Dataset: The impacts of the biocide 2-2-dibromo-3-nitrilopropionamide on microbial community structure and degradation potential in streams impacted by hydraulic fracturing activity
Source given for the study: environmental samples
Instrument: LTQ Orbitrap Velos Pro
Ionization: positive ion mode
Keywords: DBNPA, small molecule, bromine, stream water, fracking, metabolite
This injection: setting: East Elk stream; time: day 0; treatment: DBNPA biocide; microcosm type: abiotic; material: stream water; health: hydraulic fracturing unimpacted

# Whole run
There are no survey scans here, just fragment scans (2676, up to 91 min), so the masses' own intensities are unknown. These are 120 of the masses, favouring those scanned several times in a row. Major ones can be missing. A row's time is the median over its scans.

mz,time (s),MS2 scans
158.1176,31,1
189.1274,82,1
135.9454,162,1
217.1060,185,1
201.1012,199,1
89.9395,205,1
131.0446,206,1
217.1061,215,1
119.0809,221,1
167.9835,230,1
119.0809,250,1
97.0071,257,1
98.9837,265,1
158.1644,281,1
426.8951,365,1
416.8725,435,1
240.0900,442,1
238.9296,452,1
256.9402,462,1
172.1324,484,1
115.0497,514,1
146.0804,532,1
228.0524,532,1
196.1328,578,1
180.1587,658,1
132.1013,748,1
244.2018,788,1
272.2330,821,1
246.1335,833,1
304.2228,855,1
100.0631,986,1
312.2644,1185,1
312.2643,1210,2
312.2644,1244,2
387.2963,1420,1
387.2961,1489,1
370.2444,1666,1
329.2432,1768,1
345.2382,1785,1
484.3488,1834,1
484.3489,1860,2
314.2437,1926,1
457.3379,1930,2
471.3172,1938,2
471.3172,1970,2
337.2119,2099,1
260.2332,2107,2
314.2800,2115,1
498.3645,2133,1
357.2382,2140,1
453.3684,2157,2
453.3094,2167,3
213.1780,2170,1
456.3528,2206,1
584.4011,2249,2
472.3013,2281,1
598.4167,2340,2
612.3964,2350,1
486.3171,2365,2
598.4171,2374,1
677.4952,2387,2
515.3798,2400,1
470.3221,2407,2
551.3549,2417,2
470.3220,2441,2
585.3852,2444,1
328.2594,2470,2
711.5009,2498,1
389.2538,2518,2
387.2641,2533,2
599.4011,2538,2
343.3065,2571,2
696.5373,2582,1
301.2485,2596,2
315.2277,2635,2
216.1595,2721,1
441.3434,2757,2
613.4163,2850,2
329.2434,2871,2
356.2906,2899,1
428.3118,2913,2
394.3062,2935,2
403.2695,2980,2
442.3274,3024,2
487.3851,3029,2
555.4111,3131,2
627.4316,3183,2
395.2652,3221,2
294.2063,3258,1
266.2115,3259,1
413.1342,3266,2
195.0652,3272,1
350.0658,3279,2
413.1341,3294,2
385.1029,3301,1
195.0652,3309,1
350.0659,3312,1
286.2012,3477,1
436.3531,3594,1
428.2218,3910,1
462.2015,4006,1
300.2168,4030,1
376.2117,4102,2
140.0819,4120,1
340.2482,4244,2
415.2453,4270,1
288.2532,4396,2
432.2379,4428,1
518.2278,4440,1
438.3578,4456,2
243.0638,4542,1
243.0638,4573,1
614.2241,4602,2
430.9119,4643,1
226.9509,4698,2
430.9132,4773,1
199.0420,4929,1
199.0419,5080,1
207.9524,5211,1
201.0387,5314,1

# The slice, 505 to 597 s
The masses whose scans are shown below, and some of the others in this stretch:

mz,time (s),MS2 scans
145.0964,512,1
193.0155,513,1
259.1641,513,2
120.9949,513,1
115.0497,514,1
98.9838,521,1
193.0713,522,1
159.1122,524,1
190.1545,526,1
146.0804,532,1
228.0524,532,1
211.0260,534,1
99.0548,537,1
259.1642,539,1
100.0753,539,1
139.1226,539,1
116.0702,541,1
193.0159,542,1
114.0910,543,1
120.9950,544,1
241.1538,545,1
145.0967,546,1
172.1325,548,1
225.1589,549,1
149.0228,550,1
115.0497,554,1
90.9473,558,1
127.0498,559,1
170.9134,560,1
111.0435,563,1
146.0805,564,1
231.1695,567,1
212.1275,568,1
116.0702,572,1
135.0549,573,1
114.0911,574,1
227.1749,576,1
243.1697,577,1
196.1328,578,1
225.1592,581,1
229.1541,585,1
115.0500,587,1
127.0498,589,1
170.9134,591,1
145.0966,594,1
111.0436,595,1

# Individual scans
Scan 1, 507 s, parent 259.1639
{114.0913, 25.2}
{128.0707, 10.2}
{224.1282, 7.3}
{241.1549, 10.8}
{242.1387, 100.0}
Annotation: Assigned ions: 242.1387 C12H20NO4+, 241.1549 C12H21N2O3+, 224.1282 C12H18NO3+, 128.0707 C6H10NO2+, 114.0913 C6H12NO+. Ion C12H23N2O4+, likely [M+H]+ of C12H22N2O4; structure open.
Structure candidates for C12H22N2O4 [M+H]+, most likely first:
- 0.12 NC(=O)CCCCC(=O)NCCCCCC(=O)O (in silico)
- 0.88 not listed

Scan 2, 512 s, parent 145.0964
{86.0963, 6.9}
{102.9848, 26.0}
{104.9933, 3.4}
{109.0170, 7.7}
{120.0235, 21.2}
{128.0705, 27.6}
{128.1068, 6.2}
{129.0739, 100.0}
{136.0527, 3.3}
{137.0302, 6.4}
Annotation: Neutral losses: NH3 to 128.0705. Ion C6H13N2O2+, likely [M+H]+ of C6H12N2O2; structure open. Much of the strong signal is not assigned to this ion.

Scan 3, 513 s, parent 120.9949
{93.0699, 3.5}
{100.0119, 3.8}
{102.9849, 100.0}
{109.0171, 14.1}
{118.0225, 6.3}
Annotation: Ion C3H5O3S+, likely [M+H]+ of C3H4O3S; structure open.
Structure candidates for C3H4O3S [M+H]+, most likely first:
- 0.28 3-Mercaptopyruvic acid, O=C(O)C(=O)CS
- 0.72 not listed

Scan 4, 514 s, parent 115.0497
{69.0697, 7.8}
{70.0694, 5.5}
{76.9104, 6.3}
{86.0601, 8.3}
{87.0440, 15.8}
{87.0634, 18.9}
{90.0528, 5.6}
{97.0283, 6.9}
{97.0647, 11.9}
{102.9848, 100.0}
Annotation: Tentative composition C4H7N2O2+. A better scan would help confirm this. Much of the strong signal is not assigned to this ion.

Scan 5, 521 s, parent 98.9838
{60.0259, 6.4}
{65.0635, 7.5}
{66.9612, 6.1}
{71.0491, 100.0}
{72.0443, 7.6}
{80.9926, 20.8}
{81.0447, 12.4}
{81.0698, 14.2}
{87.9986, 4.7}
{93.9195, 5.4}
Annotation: Unassigned.

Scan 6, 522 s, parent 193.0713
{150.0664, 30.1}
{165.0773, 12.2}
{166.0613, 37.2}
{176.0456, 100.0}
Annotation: Ion C8H9N4O2+, likely [M+H]+ of C8H8N4O2; structure open.

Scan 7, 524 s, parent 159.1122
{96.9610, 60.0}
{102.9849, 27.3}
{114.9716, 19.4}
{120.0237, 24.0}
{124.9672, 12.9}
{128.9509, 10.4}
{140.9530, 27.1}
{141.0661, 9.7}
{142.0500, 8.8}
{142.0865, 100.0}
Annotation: Neutral losses: NH3 to 142.0865. Tentative composition C7H15N2O2+. Much of the strong signal is not assigned to this ion.

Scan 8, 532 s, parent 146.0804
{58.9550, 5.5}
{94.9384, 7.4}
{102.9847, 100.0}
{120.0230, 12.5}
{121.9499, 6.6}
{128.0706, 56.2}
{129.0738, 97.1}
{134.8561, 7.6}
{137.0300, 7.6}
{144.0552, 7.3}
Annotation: Neutral losses: H2O to 128.0706. Composition C6H12NO3+; not identified further. A better scan would help confirm this. Much of the strong signal is not assigned to this ion.

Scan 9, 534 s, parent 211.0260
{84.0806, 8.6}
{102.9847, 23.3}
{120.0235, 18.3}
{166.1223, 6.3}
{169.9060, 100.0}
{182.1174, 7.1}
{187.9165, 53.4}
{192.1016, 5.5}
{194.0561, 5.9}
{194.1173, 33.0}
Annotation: Reads as inorganic or metal-containing ion.

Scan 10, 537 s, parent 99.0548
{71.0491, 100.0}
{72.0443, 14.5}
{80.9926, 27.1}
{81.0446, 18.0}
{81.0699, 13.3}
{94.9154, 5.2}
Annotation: Neutral losses: H2O to 81.0446, HCN to 72.0443. Ion C4H7N2O+, likely [M+H]+ of C4H6N2O; structure open.

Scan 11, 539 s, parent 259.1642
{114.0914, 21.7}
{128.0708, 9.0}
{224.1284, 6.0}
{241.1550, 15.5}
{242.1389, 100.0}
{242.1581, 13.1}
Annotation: Ion C12H23N2O4+, likely [M+H]+ of C12H22N2O4; structure open.
Structure candidates for C12H22N2O4 [M+H]+, most likely first:
- 0.12 NC(=O)CCCCC(=O)NCCCCCC(=O)O (in silico)
- 0.88 not listed

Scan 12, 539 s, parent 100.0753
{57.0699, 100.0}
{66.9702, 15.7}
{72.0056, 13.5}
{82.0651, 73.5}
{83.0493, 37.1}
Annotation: Composition C5H10NO+; not identified further.

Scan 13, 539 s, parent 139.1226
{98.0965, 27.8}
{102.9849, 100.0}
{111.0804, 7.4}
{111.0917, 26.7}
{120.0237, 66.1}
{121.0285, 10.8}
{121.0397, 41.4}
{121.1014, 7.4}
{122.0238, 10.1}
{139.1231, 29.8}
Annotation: Neutral losses: C2H4 to 111.0917. Fragments: 111.0917 C6H11N2+, 98.0965 C6H12N+. Tentative composition C8H15N2+. Much of the strong signal is not assigned to this ion.

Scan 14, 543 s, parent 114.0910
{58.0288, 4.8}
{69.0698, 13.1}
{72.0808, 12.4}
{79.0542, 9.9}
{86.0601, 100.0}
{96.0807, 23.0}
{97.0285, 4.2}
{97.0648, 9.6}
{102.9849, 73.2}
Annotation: Neutral losses: H2O to 96.0807, C2H4 to 86.0601, C2H2O to 72.0808, CH3NO to 69.0698. Ion C6H12NO+, likely [M+H]+ of C6H11NO; structure open.
Structure candidates, most likely first:
- 0.05 Caprolactam, OC1=NCCCCC1 as [M+H]+
- 0.05 Aminocaproic acid, NCCCCCC(=O)O as [M+H-H2O]+
- 0.04 2-aminocyclohexen-1-ol, NC1=C(O)CCCC1 as [M+H]+
- 0.86 not listed

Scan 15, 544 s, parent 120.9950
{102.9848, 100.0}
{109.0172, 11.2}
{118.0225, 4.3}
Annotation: Ion C3H5O3S+, likely [M+H]+ of C3H4O3S; structure open.
Structure candidates for C3H4O3S [M+H]+, most likely first:
- 0.28 3-Mercaptopyruvic acid, O=C(O)C(=O)CS
- 0.72 not listed

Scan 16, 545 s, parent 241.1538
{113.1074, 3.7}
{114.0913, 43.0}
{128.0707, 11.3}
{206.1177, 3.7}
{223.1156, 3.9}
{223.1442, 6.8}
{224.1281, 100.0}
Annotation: Assigned ions: 224.1281 C12H18NO3+, 114.0913 C6H12NO+. Composition C12H21N2O3+; not identified further.

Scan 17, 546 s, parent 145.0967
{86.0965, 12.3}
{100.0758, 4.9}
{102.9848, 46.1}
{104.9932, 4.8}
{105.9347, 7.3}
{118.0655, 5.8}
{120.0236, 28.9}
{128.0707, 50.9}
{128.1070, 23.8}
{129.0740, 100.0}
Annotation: Neutral losses: NH3 to 128.0707. Ion C6H13N2O2+, likely [M+H]+ of C6H12N2O2; structure open. Much of the strong signal is not assigned to this ion.

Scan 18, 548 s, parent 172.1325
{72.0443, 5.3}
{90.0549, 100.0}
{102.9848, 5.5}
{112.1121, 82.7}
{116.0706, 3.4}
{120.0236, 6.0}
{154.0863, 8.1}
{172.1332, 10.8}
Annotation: Ion C9H18NO2+, likely [M+H]+ of C9H17NO2; structure open.

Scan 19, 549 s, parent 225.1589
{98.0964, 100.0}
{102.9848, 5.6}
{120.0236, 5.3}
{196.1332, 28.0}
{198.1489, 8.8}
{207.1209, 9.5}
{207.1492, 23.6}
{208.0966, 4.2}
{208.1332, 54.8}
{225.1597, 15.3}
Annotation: Fragment formulas: 208.1332 C12H18NO2+, 196.1332 C11H18NO2+, 98.0964 C6H12N+. Composition C12H21N2O2+; not identified further.

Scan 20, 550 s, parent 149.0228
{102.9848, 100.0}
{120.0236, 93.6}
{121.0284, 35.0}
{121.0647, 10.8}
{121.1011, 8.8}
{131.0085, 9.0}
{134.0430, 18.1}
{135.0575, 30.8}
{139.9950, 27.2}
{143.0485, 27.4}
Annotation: Tentative composition C8H5O3+. The call may need more than this one scan. Much of the strong signal is not assigned to this ion.

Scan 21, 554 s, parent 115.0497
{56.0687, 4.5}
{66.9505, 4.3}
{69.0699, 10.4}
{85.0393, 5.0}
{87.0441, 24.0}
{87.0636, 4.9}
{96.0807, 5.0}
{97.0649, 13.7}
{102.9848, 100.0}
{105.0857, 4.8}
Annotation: Tentative composition C4H7N2O2+. A better scan would help confirm this. Much of the strong signal is not assigned to this ion.

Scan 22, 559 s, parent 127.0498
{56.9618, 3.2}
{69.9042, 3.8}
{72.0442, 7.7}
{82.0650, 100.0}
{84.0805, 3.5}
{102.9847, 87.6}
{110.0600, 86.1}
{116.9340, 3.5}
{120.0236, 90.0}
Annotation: Tentative composition C5H7N2O2+. Much of the strong signal is not assigned to this ion.

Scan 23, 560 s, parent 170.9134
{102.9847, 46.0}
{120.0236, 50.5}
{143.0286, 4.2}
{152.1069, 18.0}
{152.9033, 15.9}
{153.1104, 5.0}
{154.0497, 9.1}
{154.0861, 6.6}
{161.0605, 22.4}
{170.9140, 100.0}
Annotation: Reads as inorganic or metal-containing ion. A better scan would help confirm this.

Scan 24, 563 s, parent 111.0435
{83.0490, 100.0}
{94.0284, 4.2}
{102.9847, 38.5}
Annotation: Neutral losses: CO to 83.0490. Tentative composition C6H7O2+. Another ion of the same compound would help confirm this.

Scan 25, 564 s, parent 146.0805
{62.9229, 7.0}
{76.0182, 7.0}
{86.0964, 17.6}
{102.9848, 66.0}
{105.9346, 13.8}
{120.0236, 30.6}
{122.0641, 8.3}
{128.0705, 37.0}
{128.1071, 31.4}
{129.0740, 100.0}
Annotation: Neutral losses: H2O to 128.0705. Tentative composition C6H12NO3+. Another ion of the same compound would help confirm this. Much of the strong signal is not assigned to this ion.

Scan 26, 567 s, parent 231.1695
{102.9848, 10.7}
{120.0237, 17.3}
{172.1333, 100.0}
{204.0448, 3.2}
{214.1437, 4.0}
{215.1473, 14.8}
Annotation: Tentative composition C11H23N2O3+.

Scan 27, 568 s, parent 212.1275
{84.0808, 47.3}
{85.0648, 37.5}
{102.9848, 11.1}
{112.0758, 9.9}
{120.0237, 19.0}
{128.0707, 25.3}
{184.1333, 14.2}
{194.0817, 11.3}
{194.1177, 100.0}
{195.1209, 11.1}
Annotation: Neutral losses: H2O to 194.1177, CO to 184.1333. Tentative composition C11H18NO3+. The call may need more than this one scan.

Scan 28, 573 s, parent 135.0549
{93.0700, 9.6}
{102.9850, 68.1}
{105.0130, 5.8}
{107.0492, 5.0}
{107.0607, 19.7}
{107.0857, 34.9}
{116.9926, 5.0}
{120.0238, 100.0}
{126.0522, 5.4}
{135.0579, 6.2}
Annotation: Neutral losses: CO to 107.0607. Ion C7H7N2O+, likely [M+H]+ of C7H6N2O; structure open. Much of the strong signal is not assigned to this ion.

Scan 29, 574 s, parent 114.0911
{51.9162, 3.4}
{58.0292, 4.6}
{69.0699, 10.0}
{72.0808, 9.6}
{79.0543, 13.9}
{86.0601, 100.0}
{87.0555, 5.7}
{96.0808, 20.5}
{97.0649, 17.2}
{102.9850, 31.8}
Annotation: Neutral losses: NH3 to 97.0649, H2O to 96.0808, C2H4 to 86.0601, H2O + NH3 to 79.0543. Ion C6H12NO+, likely [M+H]+ of C6H11NO; structure open.
Structure candidates, most likely first:
- 0.05 Caprolactam, OC1=NCCCCC1 as [M+H]+
- 0.05 Aminocaproic acid, NCCCCCC(=O)O as [M+H-H2O]+
- 0.04 2-aminocyclohexen-1-ol, NC1=C(O)CCCC1 as [M+H]+
- 0.86 not listed

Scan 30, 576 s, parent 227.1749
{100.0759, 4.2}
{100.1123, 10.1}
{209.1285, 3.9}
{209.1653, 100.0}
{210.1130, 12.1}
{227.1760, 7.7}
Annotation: Ion C12H23N2O2+, likely [M+H]+ of C12H22N2O2; structure open.
Structure candidates for C12H22N2O2 [M+H]+, most likely first:
- 0.12 1,8-diazacyclotetradecane-2,7-dione, O=C1CCCCC(=O)NCCCCCCN1
- 0.88 not listed

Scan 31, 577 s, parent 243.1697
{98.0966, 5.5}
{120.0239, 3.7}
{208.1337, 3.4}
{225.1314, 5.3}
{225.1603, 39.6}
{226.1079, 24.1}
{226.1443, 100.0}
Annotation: Ion C12H23N2O3+, likely [M+H]+ of C12H22N2O3; structure open.
Structure candidates for C12H22N2O3 [M+H]+, most likely first:
- 0.14 NCCCCCCNC(=O)CC=CCC(=O)O (in silico)
- 0.86 not listed

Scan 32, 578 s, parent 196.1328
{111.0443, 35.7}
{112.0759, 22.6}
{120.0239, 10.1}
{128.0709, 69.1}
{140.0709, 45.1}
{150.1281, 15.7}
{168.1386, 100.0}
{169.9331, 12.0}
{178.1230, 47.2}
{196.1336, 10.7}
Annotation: Composition C11H18NO2+; not identified further.

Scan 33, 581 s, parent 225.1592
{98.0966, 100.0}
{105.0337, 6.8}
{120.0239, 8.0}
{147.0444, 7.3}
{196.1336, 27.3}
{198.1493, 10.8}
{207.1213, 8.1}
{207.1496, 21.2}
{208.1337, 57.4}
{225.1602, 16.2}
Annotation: Assigned ions: 208.1337 C12H18NO2+, 207.1496 C12H19N2O+, 198.1493 C11H20NO2+, 196.1336 C11H18NO2+, 105.0337 C7H5O+, 98.0966 C6H12N+. Composition C12H21N2O2+; not identified further.

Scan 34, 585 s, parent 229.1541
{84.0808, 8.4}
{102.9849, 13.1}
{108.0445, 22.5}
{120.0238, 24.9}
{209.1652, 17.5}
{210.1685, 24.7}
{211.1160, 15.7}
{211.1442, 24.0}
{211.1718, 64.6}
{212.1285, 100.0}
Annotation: Neutral losses: NH3 to 212.1285, H2O to 211.1442. Tentative composition C11H21N2O3+. The call may need more than this one scan. Much of the strong signal is not assigned to this ion.

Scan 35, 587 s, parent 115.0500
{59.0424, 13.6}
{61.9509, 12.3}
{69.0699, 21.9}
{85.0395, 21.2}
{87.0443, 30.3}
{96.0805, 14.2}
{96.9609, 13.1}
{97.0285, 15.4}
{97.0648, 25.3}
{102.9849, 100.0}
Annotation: Neutral losses: CH2O to 85.0395. Tentative composition C4H7N2O2+. A better scan would help confirm this. Much of the strong signal is not assigned to this ion.

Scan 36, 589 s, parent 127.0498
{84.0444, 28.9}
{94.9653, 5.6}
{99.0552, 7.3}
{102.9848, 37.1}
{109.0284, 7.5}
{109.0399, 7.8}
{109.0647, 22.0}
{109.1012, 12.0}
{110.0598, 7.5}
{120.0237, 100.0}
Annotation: Neutral losses: HNCO to 84.0444. Ion C5H7N2O2+, likely [M+H]+ of C5H6N2O2; structure open. Much of the strong signal is not assigned to this ion.

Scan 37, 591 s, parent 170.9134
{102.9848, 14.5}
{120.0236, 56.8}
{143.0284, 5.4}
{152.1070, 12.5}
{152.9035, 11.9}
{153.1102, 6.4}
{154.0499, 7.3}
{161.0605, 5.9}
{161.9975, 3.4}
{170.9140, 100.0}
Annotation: Reads as inorganic or metal-containing ion. A better scan would help confirm this.

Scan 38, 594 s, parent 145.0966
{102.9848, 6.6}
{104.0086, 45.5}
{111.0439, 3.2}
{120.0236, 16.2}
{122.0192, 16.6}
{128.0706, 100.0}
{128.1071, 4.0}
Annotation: Ion C6H13N2O2+, likely [M+H]+ of C6H12N2O2; structure open.
Structure candidates for C6H12N2O2 [M+H]+, most likely first:
- 0.38 Adipamide, NC(=O)CCCCC(N)=O
- 0.62 not listed

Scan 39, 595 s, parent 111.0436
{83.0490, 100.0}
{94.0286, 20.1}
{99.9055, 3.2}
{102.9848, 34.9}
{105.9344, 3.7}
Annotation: Composition C6H7O2+; not identified further.

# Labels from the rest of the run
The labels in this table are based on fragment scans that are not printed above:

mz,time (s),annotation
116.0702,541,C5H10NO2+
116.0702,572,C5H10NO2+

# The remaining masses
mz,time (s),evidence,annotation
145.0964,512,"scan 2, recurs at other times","probably C6H12N2O2 [M+H]+ (the spectrum may be mixed) (perhaps background, or a peak's tail)"
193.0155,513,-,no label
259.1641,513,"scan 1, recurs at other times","probably C12H22N2O4 [M+H]+ (perhaps background, or a peak's tail)"
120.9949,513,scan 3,probably C3H4O3S [M+H]+
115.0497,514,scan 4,tentatively C4H7N2O2+ (the spectrum may be mixed)
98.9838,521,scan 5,no label
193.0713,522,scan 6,probably C8H8N4O2 [M+H]+
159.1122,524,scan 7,tentatively C7H15N2O2+ (the spectrum may be mixed)
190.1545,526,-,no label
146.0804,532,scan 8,probably C6H12NO3+ (the spectrum may be mixed)
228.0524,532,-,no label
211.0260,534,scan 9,probably an inorganic or metal-containing ion
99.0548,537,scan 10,probably C4H6N2O [M+H]+
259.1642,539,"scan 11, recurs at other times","probably C12H22N2O4 [M+H]+ (perhaps background, or a peak's tail)"
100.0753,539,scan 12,C5H10NO+
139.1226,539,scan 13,tentatively C8H15N2+ (the spectrum may be mixed)
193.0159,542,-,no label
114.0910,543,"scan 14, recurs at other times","probably C6H11NO [M+H]+ (perhaps background, or a peak's tail)"
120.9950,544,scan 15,probably C3H4O3S [M+H]+
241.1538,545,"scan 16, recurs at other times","C12H21N2O3+ (perhaps background, or a peak's tail)"
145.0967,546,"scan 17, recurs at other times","probably C6H12N2O2 [M+H]+ (the spectrum may be mixed) (perhaps background, or a peak's tail)"
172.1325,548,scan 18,probably C9H17NO2 [M+H]+
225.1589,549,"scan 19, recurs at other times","C12H21N2O2+ (perhaps background, or a peak's tail)"
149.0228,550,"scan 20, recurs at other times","tentatively C8H5O3+ (the spectrum may be mixed) (perhaps background, or a peak's tail)"
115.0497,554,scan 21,tentatively C4H7N2O2+ (the spectrum may be mixed)
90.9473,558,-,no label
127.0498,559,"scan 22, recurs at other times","tentatively C5H7N2O2+ (the spectrum may be mixed) (perhaps background, or a peak's tail)"
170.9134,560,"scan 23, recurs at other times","probably an inorganic or metal-containing ion (perhaps background, or a peak's tail)"
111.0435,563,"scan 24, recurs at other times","tentatively C6H7O2+ (perhaps background, or a peak's tail)"
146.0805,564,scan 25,tentatively C6H12NO3+ (the spectrum may be mixed)
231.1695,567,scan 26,tentatively C11H23N2O3+
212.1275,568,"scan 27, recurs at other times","tentatively C11H18NO3+ (perhaps background, or a peak's tail)"
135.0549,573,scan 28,probably C7H6N2O [M+H]+ (the spectrum may be mixed)
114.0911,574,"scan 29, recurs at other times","probably C6H11NO [M+H]+ (perhaps background, or a peak's tail)"
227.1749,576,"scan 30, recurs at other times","probably C12H22N2O2 [M+H]+ (perhaps background, or a peak's tail)"
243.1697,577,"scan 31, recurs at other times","probably C12H22N2O3 [M+H]+ (perhaps background, or a peak's tail)"
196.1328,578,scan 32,C11H18NO2+
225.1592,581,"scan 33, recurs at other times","C12H21N2O2+ (perhaps background, or a peak's tail)"
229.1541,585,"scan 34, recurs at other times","tentatively C11H21N2O3+ (the spectrum may be mixed) (perhaps background, or a peak's tail)"
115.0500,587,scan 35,tentatively C4H7N2O2+ (the spectrum may be mixed)
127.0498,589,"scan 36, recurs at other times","probably C5H6N2O2 [M+H]+ (the spectrum may be mixed) (perhaps background, or a peak's tail)"
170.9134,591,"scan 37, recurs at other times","probably an inorganic or metal-containing ion (perhaps background, or a peak's tail)"
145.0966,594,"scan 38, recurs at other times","probably C6H12N2O2 [M+H]+ (perhaps background, or a peak's tail)"
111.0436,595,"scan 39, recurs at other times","C6H7O2+ (perhaps background, or a peak's tail)"